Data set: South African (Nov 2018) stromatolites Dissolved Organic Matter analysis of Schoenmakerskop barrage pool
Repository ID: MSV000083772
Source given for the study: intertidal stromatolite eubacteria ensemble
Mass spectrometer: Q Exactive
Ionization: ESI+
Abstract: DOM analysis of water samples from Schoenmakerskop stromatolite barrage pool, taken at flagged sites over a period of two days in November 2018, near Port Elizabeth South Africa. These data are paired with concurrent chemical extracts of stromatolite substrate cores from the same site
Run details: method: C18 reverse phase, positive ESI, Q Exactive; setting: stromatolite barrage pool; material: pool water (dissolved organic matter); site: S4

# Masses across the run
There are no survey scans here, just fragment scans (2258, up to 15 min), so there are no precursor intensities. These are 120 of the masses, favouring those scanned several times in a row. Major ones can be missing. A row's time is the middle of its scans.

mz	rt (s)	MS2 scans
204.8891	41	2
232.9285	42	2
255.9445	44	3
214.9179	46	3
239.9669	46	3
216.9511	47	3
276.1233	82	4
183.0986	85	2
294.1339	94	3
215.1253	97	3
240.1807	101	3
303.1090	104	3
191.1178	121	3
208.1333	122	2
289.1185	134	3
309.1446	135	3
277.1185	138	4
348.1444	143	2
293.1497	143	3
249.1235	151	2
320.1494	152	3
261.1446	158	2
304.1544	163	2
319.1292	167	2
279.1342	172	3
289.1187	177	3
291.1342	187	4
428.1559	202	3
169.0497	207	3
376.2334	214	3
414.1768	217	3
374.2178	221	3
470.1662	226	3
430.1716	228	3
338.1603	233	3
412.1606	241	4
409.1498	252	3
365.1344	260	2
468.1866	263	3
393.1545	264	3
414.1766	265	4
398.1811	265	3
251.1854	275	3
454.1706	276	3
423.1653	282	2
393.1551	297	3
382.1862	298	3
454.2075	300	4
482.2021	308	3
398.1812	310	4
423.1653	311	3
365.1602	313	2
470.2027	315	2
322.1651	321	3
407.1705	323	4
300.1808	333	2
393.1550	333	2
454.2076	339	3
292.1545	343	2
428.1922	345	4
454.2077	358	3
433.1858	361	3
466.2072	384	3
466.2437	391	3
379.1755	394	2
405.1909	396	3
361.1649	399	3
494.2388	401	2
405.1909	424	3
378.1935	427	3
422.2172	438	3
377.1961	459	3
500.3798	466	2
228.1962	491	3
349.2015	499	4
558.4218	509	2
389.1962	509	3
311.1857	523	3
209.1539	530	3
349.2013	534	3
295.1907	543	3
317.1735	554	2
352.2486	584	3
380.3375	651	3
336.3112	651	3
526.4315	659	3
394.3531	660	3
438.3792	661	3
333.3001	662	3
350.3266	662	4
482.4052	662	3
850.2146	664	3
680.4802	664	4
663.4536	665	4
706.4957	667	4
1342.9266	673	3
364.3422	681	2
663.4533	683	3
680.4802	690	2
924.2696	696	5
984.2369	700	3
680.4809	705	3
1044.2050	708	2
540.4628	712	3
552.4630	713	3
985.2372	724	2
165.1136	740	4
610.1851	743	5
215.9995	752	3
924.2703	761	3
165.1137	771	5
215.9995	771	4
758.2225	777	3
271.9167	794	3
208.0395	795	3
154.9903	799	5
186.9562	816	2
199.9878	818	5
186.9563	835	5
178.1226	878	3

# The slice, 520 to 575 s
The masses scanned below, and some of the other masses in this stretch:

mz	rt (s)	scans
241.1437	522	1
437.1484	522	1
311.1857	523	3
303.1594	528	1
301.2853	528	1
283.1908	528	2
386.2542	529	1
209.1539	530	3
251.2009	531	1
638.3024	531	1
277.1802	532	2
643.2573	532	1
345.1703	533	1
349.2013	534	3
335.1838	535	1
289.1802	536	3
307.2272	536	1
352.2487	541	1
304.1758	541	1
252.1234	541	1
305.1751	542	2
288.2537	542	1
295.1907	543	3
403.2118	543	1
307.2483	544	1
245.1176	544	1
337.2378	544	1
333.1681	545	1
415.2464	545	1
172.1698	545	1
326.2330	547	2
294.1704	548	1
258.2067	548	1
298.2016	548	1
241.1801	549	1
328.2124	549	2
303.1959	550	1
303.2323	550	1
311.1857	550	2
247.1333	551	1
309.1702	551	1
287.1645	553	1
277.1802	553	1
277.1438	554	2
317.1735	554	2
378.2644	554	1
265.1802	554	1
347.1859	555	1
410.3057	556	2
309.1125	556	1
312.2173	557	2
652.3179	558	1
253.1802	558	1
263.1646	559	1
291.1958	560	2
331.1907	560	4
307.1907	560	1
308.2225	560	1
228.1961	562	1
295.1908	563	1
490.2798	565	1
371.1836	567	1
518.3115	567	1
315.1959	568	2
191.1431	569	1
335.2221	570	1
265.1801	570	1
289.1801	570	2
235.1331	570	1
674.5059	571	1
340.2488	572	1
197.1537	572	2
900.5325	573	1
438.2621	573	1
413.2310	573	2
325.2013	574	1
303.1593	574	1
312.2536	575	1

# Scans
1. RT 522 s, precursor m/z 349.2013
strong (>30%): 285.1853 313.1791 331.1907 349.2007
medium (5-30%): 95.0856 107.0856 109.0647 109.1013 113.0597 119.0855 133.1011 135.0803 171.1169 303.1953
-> Ion formula C20H29O5+; adduct and structure open.
Peak formulas, by exact mass: 95.0856 C7H11+; 107.0856 C8H11+; 109.0647 C7H9O+; 109.1013 C8H13+; 113.0597 C6H9O2+; 119.0855 C9H11+; 133.1011 C10H13+; 135.0803 C9H11O+; 171.1169 C13H15+; 285.1853 C19H25O2+ (loss of CH2O2 + H2O); 303.1953 C19H27O3+ (loss of CH2O2); 313.1791 C20H25O3+ (loss of 2 H2O); 331.1907 C20H27O4+ (loss of H2O); 349.2007 C20H29O5+ precursor

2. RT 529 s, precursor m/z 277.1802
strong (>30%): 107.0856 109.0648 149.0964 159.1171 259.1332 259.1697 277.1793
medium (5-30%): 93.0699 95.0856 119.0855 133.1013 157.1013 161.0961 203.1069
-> Ion formula C17H25O3+; adduct and structure open.
Peak formulas, by exact mass: 93.0699 C7H9+; 95.0856 C7H11+; 107.0856 C8H11+; 109.0648 C7H9O+; 119.0855 C9H11+; 133.1013 C10H13+; 149.0964 C10H13O+; 157.1013 C12H13+; 159.1171 C12H15+; 161.0961 C11H13O+; 203.1069 C13H15O2+ (loss of C4H10O); 259.1697 C17H23O2+ (loss of H2O); 277.1793 C17H25O3+ precursor

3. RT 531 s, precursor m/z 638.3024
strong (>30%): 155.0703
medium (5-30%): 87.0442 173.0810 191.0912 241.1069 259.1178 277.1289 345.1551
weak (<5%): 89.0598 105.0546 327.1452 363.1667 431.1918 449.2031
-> [M+NH4]+ of C28H44O15, probably CC(O)CC(=O)OC(C)CC(=O)OC(C)CC(=O)OC(C)CC(=O)OC(C)CC(=O)OC(C)CC(=O)OC(C)CC(=O)O. Likely class: Carboxylic acids and derivatives.
Peak formulas, by exact mass: 87.0442 C4H7O2+; 155.0703 C8H11O3+; 173.0810 C8H13O4+; 191.0912 C8H15O5+; 241.1069 C12H17O5+; 259.1178 C12H19O6+; 277.1289 C12H21O7+; 345.1551 C16H25O8+
Candidates for C28H44O15 [M+NH4]+, with the chance of each: CC(O)CC(=O)OC(C)CC(=O)OC(C)CC(=O)OC(C)CC(=O)OC(C)CC(=O)OC(C)CC(=O)OC(C)CC(=O)O 0.75; something else 0.25

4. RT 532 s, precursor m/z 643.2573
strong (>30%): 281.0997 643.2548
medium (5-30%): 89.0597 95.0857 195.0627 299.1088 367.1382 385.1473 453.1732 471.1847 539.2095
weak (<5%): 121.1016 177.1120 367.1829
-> Elutes with scan 3, and the two masses fit one molecule, C28H44O15, as [M+NH4]+ there and [M+Na]+ here. The ion is then C28H44NaO15+.
Peak formulas, by exact mass: 89.0597 C4H9O2+; 95.0857 C7H11+; 177.1120 C8H17O4+; 195.0627 C8H12NaO4+; 281.0997 C12H18NaO6+; 367.1382 C18H23O8+; 385.1473 C16H26NaO9+; 453.1732 C20H30NaO10+; 539.2095 C24H36NaO12+; 643.2548 C28H44NaO15+ precursor
Candidates for C28H44O15 [M+Na]+, with the chance of each: CC(O)CC(=O)OC(C)CC(=O)OC(C)CC(=O)OC(C)CC(=O)OC(C)CC(=O)OC(C)CC(=O)OC(C)CC(=O)O 0.53; something else 0.47

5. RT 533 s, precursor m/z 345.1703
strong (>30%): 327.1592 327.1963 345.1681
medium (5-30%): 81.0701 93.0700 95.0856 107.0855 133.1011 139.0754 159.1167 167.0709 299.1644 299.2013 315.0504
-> Ion formula C20H25O5+; adduct and structure open.
Peak formulas, by exact mass: 81.0701 C6H9+; 93.0700 C7H9+; 95.0856 C7H11+; 107.0855 C8H11+; 133.1011 C10H13+; 139.0754 C8H11O2+; 159.1167 C12H15+; 167.0709 C9H11O3+; 299.1644 C19H23O3+ (loss of CH2O2); 327.1592 C20H23O4+ (loss of H2O); 345.1681 C20H25O5+ precursor

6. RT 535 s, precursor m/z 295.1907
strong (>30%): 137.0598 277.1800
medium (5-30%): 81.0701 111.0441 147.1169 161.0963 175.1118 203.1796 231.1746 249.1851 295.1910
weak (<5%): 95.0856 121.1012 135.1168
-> Ion C17H27O4+, likely [M+H]+ of C17H26O4; structure open.
Peak formulas, by exact mass: 81.0701 C6H9+; 95.0856 C7H11+; 111.0441 C6H7O2+; 135.1168 C10H15+; 137.0598 C8H9O2+; 147.1169 C11H15+; 161.0963 C11H13O+; 175.1118 C12H15O+; 203.1796 C15H23+ (loss of C2H4O4); 231.1746 C16H23O+ (loss of CH2O2 + H2O); 249.1851 C16H25O2+ (loss of CH2O2); 277.1800 C17H25O3+ (loss of H2O); 295.1910 C17H27O4+ precursor

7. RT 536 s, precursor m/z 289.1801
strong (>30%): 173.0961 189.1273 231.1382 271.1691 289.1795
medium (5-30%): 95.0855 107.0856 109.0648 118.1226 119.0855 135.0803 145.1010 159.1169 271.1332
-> Ion formula C18H25O3+; adduct and structure open.
Peak formulas, by exact mass: 95.0855 C7H11+; 107.0856 C8H11+; 109.0648 C7H9O+; 119.0855 C9H11+; 135.0803 C9H11O+; 145.1010 C11H13+; 159.1169 C12H15+; 173.0961 C12H13O+; 189.1273 C13H17O+; 231.1382 C15H19O2+ (loss of C3H6O); 271.1691 C18H23O2+ (loss of H2O); 289.1795 C18H25O3+ precursor

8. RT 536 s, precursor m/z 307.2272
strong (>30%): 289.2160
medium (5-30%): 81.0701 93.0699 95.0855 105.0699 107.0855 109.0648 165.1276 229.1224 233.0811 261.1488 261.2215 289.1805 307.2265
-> Ion formula C19H31O3+; adduct and structure open.
Peak formulas, by exact mass: 81.0701 C6H9+; 93.0699 C7H9+; 95.0855 C7H11+; 105.0699 C8H9+; 107.0855 C8H11+; 109.0648 C7H9O+; 165.1276 C11H17O+; 261.2215 C18H29O+ (loss of CH2O2); 289.2160 C19H29O2+ (loss of H2O); 307.2265 C19H31O3+ precursor

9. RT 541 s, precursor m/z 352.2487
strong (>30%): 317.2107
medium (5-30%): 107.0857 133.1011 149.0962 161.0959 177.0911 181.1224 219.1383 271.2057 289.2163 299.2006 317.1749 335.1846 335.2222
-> Ion C20H34NO4+, likely [M+NH4]+ of C20H30O4; structure open.
Peak formulas, by exact mass: 107.0857 C8H11+; 133.1011 C10H13+; 149.0962 C10H13O+; 161.0959 C11H13O+; 177.0911 C11H13O2+; 181.1224 C11H17O2+; 219.1383 C14H19O2+; 271.2057 C19H27O+; 289.2163 C19H29O2+ (loss of CH5NO2); 299.2006 C20H27O2+ (loss of 2 H2O + NH3); 317.2107 C20H29O3+ (loss of H2O + NH3); 335.2222 C20H31O4+ (loss of NH3)

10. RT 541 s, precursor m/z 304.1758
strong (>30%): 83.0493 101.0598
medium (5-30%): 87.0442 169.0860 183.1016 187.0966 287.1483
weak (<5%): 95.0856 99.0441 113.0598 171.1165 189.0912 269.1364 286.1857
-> Ion formula C14H26NO6+; adduct and structure open.
Peak formulas, by exact mass: 83.0493 C5H7O+; 87.0442 C4H7O2+; 101.0598 C5H9O2+; 113.0598 C6H9O2+; 169.0860 C9H13O3+; 183.1016 C10H15O3+; 187.0966 C9H15O4+; 287.1483 C14H23O6+ (loss of NH3)

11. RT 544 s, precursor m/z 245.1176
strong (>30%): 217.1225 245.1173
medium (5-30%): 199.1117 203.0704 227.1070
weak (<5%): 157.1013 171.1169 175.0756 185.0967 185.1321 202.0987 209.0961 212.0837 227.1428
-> Ion formula C15H17O3+; adduct and structure open.
Peak formulas, by exact mass: 157.1013 C12H13+ (loss of C3H4O3); 171.1169 C13H15+ (loss of C2H2O3); 175.0756 C11H11O2+ (loss of C4H6O); 185.0967 C13H13O+ (loss of C2H4O2); 199.1117 C14H15O+ (loss of CH2O2); 202.0987 C13H14O2+•; 203.0704 C12H11O3+ (loss of C3H6); 209.0961 C15H13O+ (loss of 2 H2O); 212.0837 C14H12O2+•; 217.1225 C14H17O2+ (loss of CO); 227.1070 C15H15O2+ (loss of H2O); 245.1173 C15H17O3+ precursor

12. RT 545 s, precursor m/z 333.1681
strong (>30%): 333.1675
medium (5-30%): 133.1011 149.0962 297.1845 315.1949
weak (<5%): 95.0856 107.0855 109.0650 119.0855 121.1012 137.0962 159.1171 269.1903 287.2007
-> Ion formula C17H26NaO5+; adduct and structure open. This ion alone may not settle the call.
Peak formulas, by exact mass: 95.0856 C7H11+; 107.0855 C8H11+; 109.0650 C7H9O+; 119.0855 C9H11+; 133.1011 C10H13+; 137.0962 C9H13O+; 149.0962 C10H13O+; 159.1171 C12H15+; 333.1675 C17H26NaO5+ precursor

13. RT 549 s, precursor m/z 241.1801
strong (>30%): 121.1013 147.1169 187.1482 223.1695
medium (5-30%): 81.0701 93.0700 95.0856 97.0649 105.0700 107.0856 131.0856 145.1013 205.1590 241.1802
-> Ion formula C14H25O3+; adduct and structure open.
Peak formulas, by exact mass: 81.0701 C6H9+; 93.0700 C7H9+; 95.0856 C7H11+; 97.0649 C6H9O+; 105.0700 C8H9+; 107.0856 C8H11+; 131.0856 C10H11+; 145.1013 C11H13+; 147.1169 C11H15+; 187.1482 C14H19+ (loss of 3 H2O); 205.1590 C14H21O+ (loss of 2 H2O); 223.1695 C14H23O2+ (loss of H2O); 241.1802 C14H25O3+ precursor

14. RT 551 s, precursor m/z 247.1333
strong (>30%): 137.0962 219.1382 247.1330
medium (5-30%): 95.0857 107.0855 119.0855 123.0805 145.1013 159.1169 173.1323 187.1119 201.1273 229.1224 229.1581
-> Ion formula C15H19O3+; adduct and structure open.
Peak formulas, by exact mass: 95.0857 C7H11+; 107.0855 C8H11+; 119.0855 C9H11+; 137.0962 C9H13O+; 145.1013 C11H13+; 159.1169 C12H15+ (loss of C3H4O3); 173.1323 C13H17+ (loss of C2H2O3); 187.1119 C13H15O+ (loss of C2H4O2); 201.1273 C14H17O+ (loss of CH2O2); 219.1382 C14H19O2+ (loss of CO); 229.1224 C15H17O2+ (loss of H2O); 247.1330 C15H19O3+ precursor

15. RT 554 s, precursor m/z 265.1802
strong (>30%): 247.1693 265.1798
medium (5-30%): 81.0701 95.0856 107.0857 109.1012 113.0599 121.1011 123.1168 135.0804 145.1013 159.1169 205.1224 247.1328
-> Ion formula C16H25O3+; adduct and structure open.
Peak formulas, by exact mass: 81.0701 C6H9+; 95.0856 C7H11+; 107.0857 C8H11+; 109.1012 C8H13+; 113.0599 C6H9O2+; 123.1168 C9H15+; 135.0804 C9H11O+; 145.1013 C11H13+; 159.1169 C12H15+; 205.1224 C13H17O2+ (loss of C3H8O); 247.1693 C16H23O2+ (loss of H2O); 265.1798 C16H25O3+ precursor

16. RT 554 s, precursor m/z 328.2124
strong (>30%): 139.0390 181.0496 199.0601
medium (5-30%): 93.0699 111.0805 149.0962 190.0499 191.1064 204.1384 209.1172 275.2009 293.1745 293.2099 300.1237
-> Ion C17H30NO5+, likely [M+NH4]+ of C17H26O5; structure open.
Peak formulas, by exact mass: 93.0699 C7H9+; 111.0805 C7H11O+; 139.0390 C7H7O3+; 149.0962 C10H13O+; 199.0601 C9H11O5+; 209.1172 C12H17O3+; 293.1745 C17H25O4+ (loss of H2O + NH3)

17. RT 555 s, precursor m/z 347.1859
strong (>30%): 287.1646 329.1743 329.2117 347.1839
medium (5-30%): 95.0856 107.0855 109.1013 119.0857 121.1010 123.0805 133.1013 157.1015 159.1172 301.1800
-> Ion formula C20H27O5+; adduct and structure open.
Peak formulas, by exact mass: 95.0856 C7H11+; 107.0855 C8H11+; 109.1013 C8H13+; 119.0857 C9H11+; 133.1013 C10H13+; 157.1015 C12H13+; 159.1172 C12H15+; 287.1646 C18H23O3+ (loss of C2H4O2); 301.1800 C19H25O3+ (loss of CH2O2); 329.1743 C20H25O4+ (loss of H2O); 347.1839 C20H27O5+ precursor

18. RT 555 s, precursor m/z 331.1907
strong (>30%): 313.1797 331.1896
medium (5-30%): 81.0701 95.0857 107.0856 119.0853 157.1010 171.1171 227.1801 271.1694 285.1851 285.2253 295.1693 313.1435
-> Ion formula C20H27O4+; adduct and structure open.
Peak formulas, by exact mass: 81.0701 C6H9+; 95.0857 C7H11+; 107.0856 C8H11+; 119.0853 C9H11+; 157.1010 C12H13+; 171.1171 C13H15+; 227.1801 C17H23+; 271.1694 C18H23O2+ (loss of C2H4O2); 285.1851 C19H25O2+ (loss of CH2O2); 295.1693 C20H23O2+ (loss of 2 H2O); 313.1797 C20H25O3+ (loss of H2O); 331.1896 C20H27O4+ precursor

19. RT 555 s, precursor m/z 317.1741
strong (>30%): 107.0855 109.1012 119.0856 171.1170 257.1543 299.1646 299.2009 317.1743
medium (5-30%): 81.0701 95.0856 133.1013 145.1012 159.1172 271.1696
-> Ion formula C19H25O4+; adduct and structure open.
Peak formulas, by exact mass: 81.0701 C6H9+; 95.0856 C7H11+; 107.0855 C8H11+; 109.1012 C8H13+; 119.0856 C9H11+; 133.1013 C10H13+; 145.1012 C11H13+; 159.1172 C12H15+; 171.1170 C13H15+; 257.1543 C17H21O2+ (loss of C2H4O2); 271.1696 C18H23O2+ (loss of CH2O2); 299.1646 C19H23O3+ (loss of H2O); 317.1743 C19H25O4+ precursor

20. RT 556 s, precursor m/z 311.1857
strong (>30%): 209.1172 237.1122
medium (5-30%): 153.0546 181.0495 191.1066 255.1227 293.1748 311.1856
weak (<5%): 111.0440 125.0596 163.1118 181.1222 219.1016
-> Appears at about the same time as scan 16, and the two masses fit one molecule, C17H26O5, as [M+NH4]+ there and [M+H]+ here. The ion is then C17H27O5+.
Peak formulas, by exact mass: 111.0440 C6H7O2+; 153.0546 C8H9O3+; 181.0495 C9H9O4+; 191.1066 C12H15O2+; 209.1172 C12H17O3+; 237.1122 C13H17O4+ (loss of C4H10O); 255.1227 C13H19O5+ (loss of C4H8); 293.1748 C17H25O4+ (loss of H2O); 311.1856 C17H27O5+ precursor

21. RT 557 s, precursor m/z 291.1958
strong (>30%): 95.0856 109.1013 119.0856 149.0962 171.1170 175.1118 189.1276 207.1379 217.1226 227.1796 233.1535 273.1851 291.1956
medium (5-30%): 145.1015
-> Ion formula C18H27O3+; adduct and structure open.
Peak formulas, by exact mass: 95.0856 C7H11+; 109.1013 C8H13+; 119.0856 C9H11+; 145.1015 C11H13+; 149.0962 C10H13O+; 171.1170 C13H15+; 175.1118 C12H15O+; 189.1276 C13H17O+; 207.1379 C13H19O2+ (loss of C5H8O); 217.1226 C14H17O2+ (loss of C4H10O); 227.1796 C17H23+ (loss of CH2O2 + H2O); 233.1535 C15H21O2+ (loss of C3H6O); 273.1851 C18H25O2+ (loss of H2O); 291.1956 C18H27O3+ precursor

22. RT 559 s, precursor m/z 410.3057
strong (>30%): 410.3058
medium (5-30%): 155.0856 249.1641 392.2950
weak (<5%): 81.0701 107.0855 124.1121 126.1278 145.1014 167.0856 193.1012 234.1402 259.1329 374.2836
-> Ion C27H40NO2+, likely [M+H]+ of C27H39NO2; structure open. Likely class: Steroids and steroid derivatives.
Peak formulas, by exact mass: 81.0701 C6H9+; 107.0855 C8H11+; 124.1121 C8H14N+; 126.1278 C8H16N+; 145.1014 C11H13+; 155.0856 C12H11+; 167.0856 C13H11+; 193.1012 C15H13+; 234.1402 C18H18+•; 249.1641 C19H21+; 374.2836 C27H36N+ (loss of 2 H2O); 392.2950 C27H38NO+ (loss of H2O); 410.3058 C27H40NO2+ precursor

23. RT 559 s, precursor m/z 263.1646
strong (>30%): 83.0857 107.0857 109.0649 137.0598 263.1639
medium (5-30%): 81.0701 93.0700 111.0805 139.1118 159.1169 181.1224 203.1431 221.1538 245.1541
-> Ion formula C16H23O3+; adduct and structure open.
Peak formulas, by exact mass: 81.0701 C6H9+; 83.0857 C6H11+; 93.0700 C7H9+; 107.0857 C8H11+; 109.0649 C7H9O+; 111.0805 C7H11O+; 137.0598 C8H9O2+; 139.1118 C9H15O+; 159.1169 C12H15+; 181.1224 C11H17O2+ (loss of C5H6O); 203.1431 C14H19O+ (loss of C2H4O2); 221.1538 C14H21O2+ (loss of C2H2O); 245.1541 C16H21O2+ (loss of H2O); 263.1639 C16H23O3+ precursor

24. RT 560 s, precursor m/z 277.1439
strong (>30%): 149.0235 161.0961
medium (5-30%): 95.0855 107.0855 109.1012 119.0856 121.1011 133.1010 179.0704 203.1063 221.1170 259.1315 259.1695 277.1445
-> Ion formula C16H21O4+; adduct and structure open.
Peak formulas, by exact mass: 95.0855 C7H11+; 107.0855 C8H11+; 109.1012 C8H13+; 119.0856 C9H11+; 133.1010 C10H13+; 149.0235 C8H5O3+; 161.0961 C11H13O+; 179.0704 C10H11O3+ (loss of C6H10O); 203.1063 C13H15O2+ (loss of C3H6O2); 221.1170 C13H17O3+ (loss of C3H4O); 277.1445 C16H21O4+ precursor

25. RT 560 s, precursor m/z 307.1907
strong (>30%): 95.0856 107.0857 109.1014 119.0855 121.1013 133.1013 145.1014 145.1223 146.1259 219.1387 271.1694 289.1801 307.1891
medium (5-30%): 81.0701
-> Ion formula C18H27O4+; adduct and structure open.
Peak formulas, by exact mass: 81.0701 C6H9+; 95.0856 C7H11+; 107.0857 C8H11+; 109.1014 C8H13+; 119.0855 C9H11+; 133.1013 C10H13+; 145.1014 C11H13+; 145.1223 C8H17O2+; 219.1387 C14H19O2+ (loss of C4H8O2); 271.1694 C18H23O2+ (loss of 2 H2O); 289.1801 C18H25O3+ (loss of H2O); 307.1891 C18H27O4+ precursor

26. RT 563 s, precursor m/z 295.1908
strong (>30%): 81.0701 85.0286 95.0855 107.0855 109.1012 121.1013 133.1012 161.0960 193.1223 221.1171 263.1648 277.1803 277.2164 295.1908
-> Ion formula C17H27O4+; adduct and structure open.
Peak formulas, by exact mass: 81.0701 C6H9+; 85.0286 C4H5O2+; 95.0855 C7H11+; 107.0855 C8H11+; 109.1012 C8H13+; 133.1012 C10H13+; 161.0960 C11H13O+; 193.1223 C12H17O2+; 221.1171 C13H17O3+ (loss of C4H10O); 263.1648 C16H23O3+ (loss of CH4O); 277.1803 C17H25O3+ (loss of H2O); 295.1908 C17H27O4+ precursor

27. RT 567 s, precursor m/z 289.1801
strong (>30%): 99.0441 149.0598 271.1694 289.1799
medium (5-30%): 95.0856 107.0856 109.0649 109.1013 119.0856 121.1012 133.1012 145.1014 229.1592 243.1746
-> Ion formula C18H25O3+; adduct and structure open.
Peak formulas, by exact mass: 95.0856 C7H11+; 99.0441 C5H7O2+; 107.0856 C8H11+; 109.0649 C7H9O+; 109.1013 C8H13+; 119.0856 C9H11+; 133.1012 C10H13+; 145.1014 C11H13+; 149.0598 C9H9O2+; 229.1592 C16H21O+ (loss of C2H4O2); 243.1746 C17H23O+ (loss of CH2O2); 271.1694 C18H23O2+ (loss of H2O); 289.1799 C18H25O3+ precursor

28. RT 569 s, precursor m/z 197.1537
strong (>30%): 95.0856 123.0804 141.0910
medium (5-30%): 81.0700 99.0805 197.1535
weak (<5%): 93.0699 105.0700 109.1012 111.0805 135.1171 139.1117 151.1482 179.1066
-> Ion formula C12H21O2+; adduct and structure open.
Peak formulas, by exact mass: 81.0700 C6H9+; 95.0856 C7H11+; 99.0805 C6H11O+ (loss of C6H10O); 141.0910 C8H13O2+ (loss of C4H8); 197.1535 C12H21O2+ precursor

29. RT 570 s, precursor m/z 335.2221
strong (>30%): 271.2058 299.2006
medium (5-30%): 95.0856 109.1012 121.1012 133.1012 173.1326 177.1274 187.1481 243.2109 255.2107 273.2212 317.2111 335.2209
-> Ion formula C20H31O4+; adduct and structure open.
Peak formulas, by exact mass: 95.0856 C7H11+; 109.1012 C8H13+; 133.1012 C10H13+; 173.1326 C13H17+; 177.1274 C12H17O+; 187.1481 C14H19+; 243.2109 C18H27+ (loss of C2H4O4); 255.2107 C19H27+ (loss of CH4O4); 271.2058 C19H27O+ (loss of CH2O2 + H2O); 273.2212 C19H29O+ (loss of CH2O3); 299.2006 C20H27O2+ (loss of 2 H2O); 317.2111 C20H29O3+ (loss of H2O); 335.2209 C20H31O4+ precursor

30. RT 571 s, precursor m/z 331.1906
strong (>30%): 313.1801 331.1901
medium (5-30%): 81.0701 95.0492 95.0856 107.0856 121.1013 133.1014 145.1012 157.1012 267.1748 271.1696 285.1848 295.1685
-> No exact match. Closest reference: 3,8,12,16-tetramethyl-7,18-dioxatricyclo[13.3.0.06,8]octadeca-2,11,15-trien-17-one, CC1=CCCC2(C)OC2CCC(C)=CC2OC(=O)C(C)=C2CC1 ([M+H]+ 317.2111), shifted by +13.9793 (+O -H2). 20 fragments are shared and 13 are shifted. Formula C20H26O4, [M+H]+. Treat the relationship as a lead only.
Peak formulas, by exact mass: 81.0701 C6H9+; 95.0492 C6H7O+; 95.0856 C7H11+; 107.0856 C8H11+; 133.1014 C10H13+; 145.1012 C11H13+; 157.1012 C12H13+; 267.1748 C19H23O+ (loss of CH2O2 + H2O); 271.1696 C18H23O2+ (loss of C2H4O2); 285.1848 C19H25O2+ (loss of CH2O2); 295.1685 C20H23O2+ (loss of 2 H2O); 313.1801 C20H25O3+ (loss of H2O); 331.1901 C20H27O4+ precursor

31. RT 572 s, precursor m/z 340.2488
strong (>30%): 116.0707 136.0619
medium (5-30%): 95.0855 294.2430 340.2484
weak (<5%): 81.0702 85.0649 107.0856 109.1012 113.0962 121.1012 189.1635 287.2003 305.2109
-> Ion C19H34NO4+, likely [M+H]+ of C19H33NO4; structure open.
Peak formulas, by exact mass: 85.0649 C5H9O+; 95.0855 C7H11+; 116.0707 C5H10NO2+; 294.2430 C18H32NO2+ (loss of CH2O2); 340.2484 C19H34NO4+ precursor

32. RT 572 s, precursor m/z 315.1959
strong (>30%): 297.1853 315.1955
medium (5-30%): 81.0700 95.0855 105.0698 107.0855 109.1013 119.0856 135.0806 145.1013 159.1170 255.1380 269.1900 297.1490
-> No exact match. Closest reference: 7-hydroxy-10-(hydroxymethyl)-4,8,11,15-tetramethylbicyclo[11.2.0]pentadeca-4,8,14-trien-6-one, CC1=CC(=O)C(O)C(C)=CC(CO)C(C)CC2C=C(C)C2CC1 ([M+H-2H2O]+ 283.2056), shifted by +31.9898 (+O2). (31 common, 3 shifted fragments) That gives C20H27O3+. Treat the relationship as a lead only.
Peak formulas, by exact mass: 81.0700 C6H9+; 95.0855 C7H11+; 105.0698 C8H9+; 107.0855 C8H11+; 109.1013 C8H13+; 119.0856 C9H11+; 135.0806 C9H11O+; 145.1013 C11H13+; 159.1170 C12H15+; 255.1380 C17H19O2+ (loss of C3H8O); 297.1853 C20H25O2+ (loss of H2O); 315.1955 C20H27O3+ precursor

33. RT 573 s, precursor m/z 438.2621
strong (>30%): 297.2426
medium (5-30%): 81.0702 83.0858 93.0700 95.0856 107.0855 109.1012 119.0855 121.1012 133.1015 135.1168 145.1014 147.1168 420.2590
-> Lipid: LPE 15:1 (C20H40NO7P, [M+H]+).
Peak formulas, by exact mass: 81.0702 C6H9+; 83.0858 C6H11+; 93.0700 C7H9+; 95.0856 C7H11+; 107.0855 C8H11+; 109.1012 C8H13+; 119.0855 C9H11+; 133.1015 C10H13+; 135.1168 C10H15+; 145.1014 C11H13+; 147.1168 C11H15+; 297.2426 C18H33O3+

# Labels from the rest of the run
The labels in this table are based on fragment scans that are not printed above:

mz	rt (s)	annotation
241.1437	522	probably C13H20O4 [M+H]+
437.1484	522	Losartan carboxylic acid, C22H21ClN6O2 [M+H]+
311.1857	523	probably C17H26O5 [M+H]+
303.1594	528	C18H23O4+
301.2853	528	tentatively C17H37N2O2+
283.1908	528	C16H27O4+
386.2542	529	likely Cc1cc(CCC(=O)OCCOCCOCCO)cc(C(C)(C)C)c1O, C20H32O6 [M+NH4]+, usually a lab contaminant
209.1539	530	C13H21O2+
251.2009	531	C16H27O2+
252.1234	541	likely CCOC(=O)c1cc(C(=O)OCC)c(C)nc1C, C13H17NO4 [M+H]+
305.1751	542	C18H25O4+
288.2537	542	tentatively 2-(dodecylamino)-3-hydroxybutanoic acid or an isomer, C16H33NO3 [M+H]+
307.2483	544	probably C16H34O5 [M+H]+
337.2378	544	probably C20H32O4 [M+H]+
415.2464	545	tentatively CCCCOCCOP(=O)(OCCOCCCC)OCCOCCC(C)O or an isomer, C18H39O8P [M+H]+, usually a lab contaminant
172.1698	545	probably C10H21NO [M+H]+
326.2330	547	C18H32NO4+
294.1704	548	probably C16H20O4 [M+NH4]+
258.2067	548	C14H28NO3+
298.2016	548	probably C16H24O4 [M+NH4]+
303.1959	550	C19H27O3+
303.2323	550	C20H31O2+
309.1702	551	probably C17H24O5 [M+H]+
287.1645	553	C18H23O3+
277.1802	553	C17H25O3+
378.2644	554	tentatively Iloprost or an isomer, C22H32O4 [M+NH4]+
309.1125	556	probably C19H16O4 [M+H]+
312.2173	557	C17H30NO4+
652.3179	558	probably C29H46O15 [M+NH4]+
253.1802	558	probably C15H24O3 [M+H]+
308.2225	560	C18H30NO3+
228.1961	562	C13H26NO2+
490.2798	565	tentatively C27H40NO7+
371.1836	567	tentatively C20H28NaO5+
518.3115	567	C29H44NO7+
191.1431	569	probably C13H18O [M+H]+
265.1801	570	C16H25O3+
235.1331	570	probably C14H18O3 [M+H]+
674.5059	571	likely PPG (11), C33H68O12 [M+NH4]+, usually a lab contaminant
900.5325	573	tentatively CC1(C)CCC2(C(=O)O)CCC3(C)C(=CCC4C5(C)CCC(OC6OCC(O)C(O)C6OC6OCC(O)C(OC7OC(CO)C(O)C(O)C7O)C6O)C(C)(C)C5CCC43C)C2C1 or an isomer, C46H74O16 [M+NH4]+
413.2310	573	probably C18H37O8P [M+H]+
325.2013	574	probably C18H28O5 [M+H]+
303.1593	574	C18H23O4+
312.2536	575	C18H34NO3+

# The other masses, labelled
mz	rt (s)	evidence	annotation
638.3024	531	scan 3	likely CC(O)CC(=O)OC(C)CC(=O)OC(C)CC(=O)OC(C)CC(=O)OC(C)CC(=O)OC(C)CC(=O)OC(C)CC(=O)O, C28H44O15 [M+NH4]+, usually a lab contaminant
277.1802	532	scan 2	C17H25O3+
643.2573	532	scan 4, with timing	probably [M+Na]+ of the molecule that gives 638.3024 (C28H44O15), usually a lab contaminant
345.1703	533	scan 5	C20H25O5+
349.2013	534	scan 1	C20H29O5+
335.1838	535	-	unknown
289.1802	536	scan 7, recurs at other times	C18H25O3+ (perhaps background, or a peak's tail)
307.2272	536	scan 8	C19H31O3+
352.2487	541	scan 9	probably C20H30O4 [M+NH4]+
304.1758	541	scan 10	C14H26NO6+
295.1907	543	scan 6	probably C17H26O4 [M+H]+
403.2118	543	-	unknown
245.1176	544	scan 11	C15H17O3+
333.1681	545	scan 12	probably C17H26NaO5+
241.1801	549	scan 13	C14H25O3+
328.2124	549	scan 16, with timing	probably [M+NH4]+ of the molecule that gives 311.1857 (C17H26O5)
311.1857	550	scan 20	probably C17H26O5 [M+H]+
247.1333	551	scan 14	C15H19O3+
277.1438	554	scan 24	C16H21O4+
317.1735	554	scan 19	C19H25O4+
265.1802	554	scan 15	C16H25O3+
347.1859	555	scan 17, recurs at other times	C20H27O5+ (perhaps background, or a peak's tail)
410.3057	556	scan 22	probably C27H39NO2 [M+H]+
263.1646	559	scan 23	C16H23O3+
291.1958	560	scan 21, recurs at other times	C18H27O3+ (perhaps background, or a peak's tail)
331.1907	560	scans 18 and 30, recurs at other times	probably C20H26O4 [M+H]+ (perhaps background, or a peak's tail)
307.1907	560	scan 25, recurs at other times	C18H27O4+ (perhaps background, or a peak's tail)
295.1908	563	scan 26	C17H27O4+
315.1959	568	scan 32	C20H27O3+
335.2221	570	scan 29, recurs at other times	C20H31O4+ (perhaps background, or a peak's tail)
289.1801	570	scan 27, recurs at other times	C18H25O3+ (perhaps background, or a peak's tail)
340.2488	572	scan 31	probably C19H33NO4 [M+H]+
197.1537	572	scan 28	C12H21O2+
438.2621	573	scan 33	LPE 15:1, C20H40NO7P [M+H]+

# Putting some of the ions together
- At 531 s, 2 masses probably come from one molecule, likely CC(O)CC(=O)OC(C)CC(=O)OC(C)CC(=O)OC(C)CC(=O)OC(C)CC(=O)OC(C)CC(=O)OC(C)CC(=O)O (C28H44O15), usually a lab contaminant: 638.3024 [M+NH4]+ and 643.2573 [M+Na]+.
- At 550 s, 2 masses probably come from one molecule, C17H26O5: 311.1857 [M+H]+ and 328.2124 [M+NH4]+.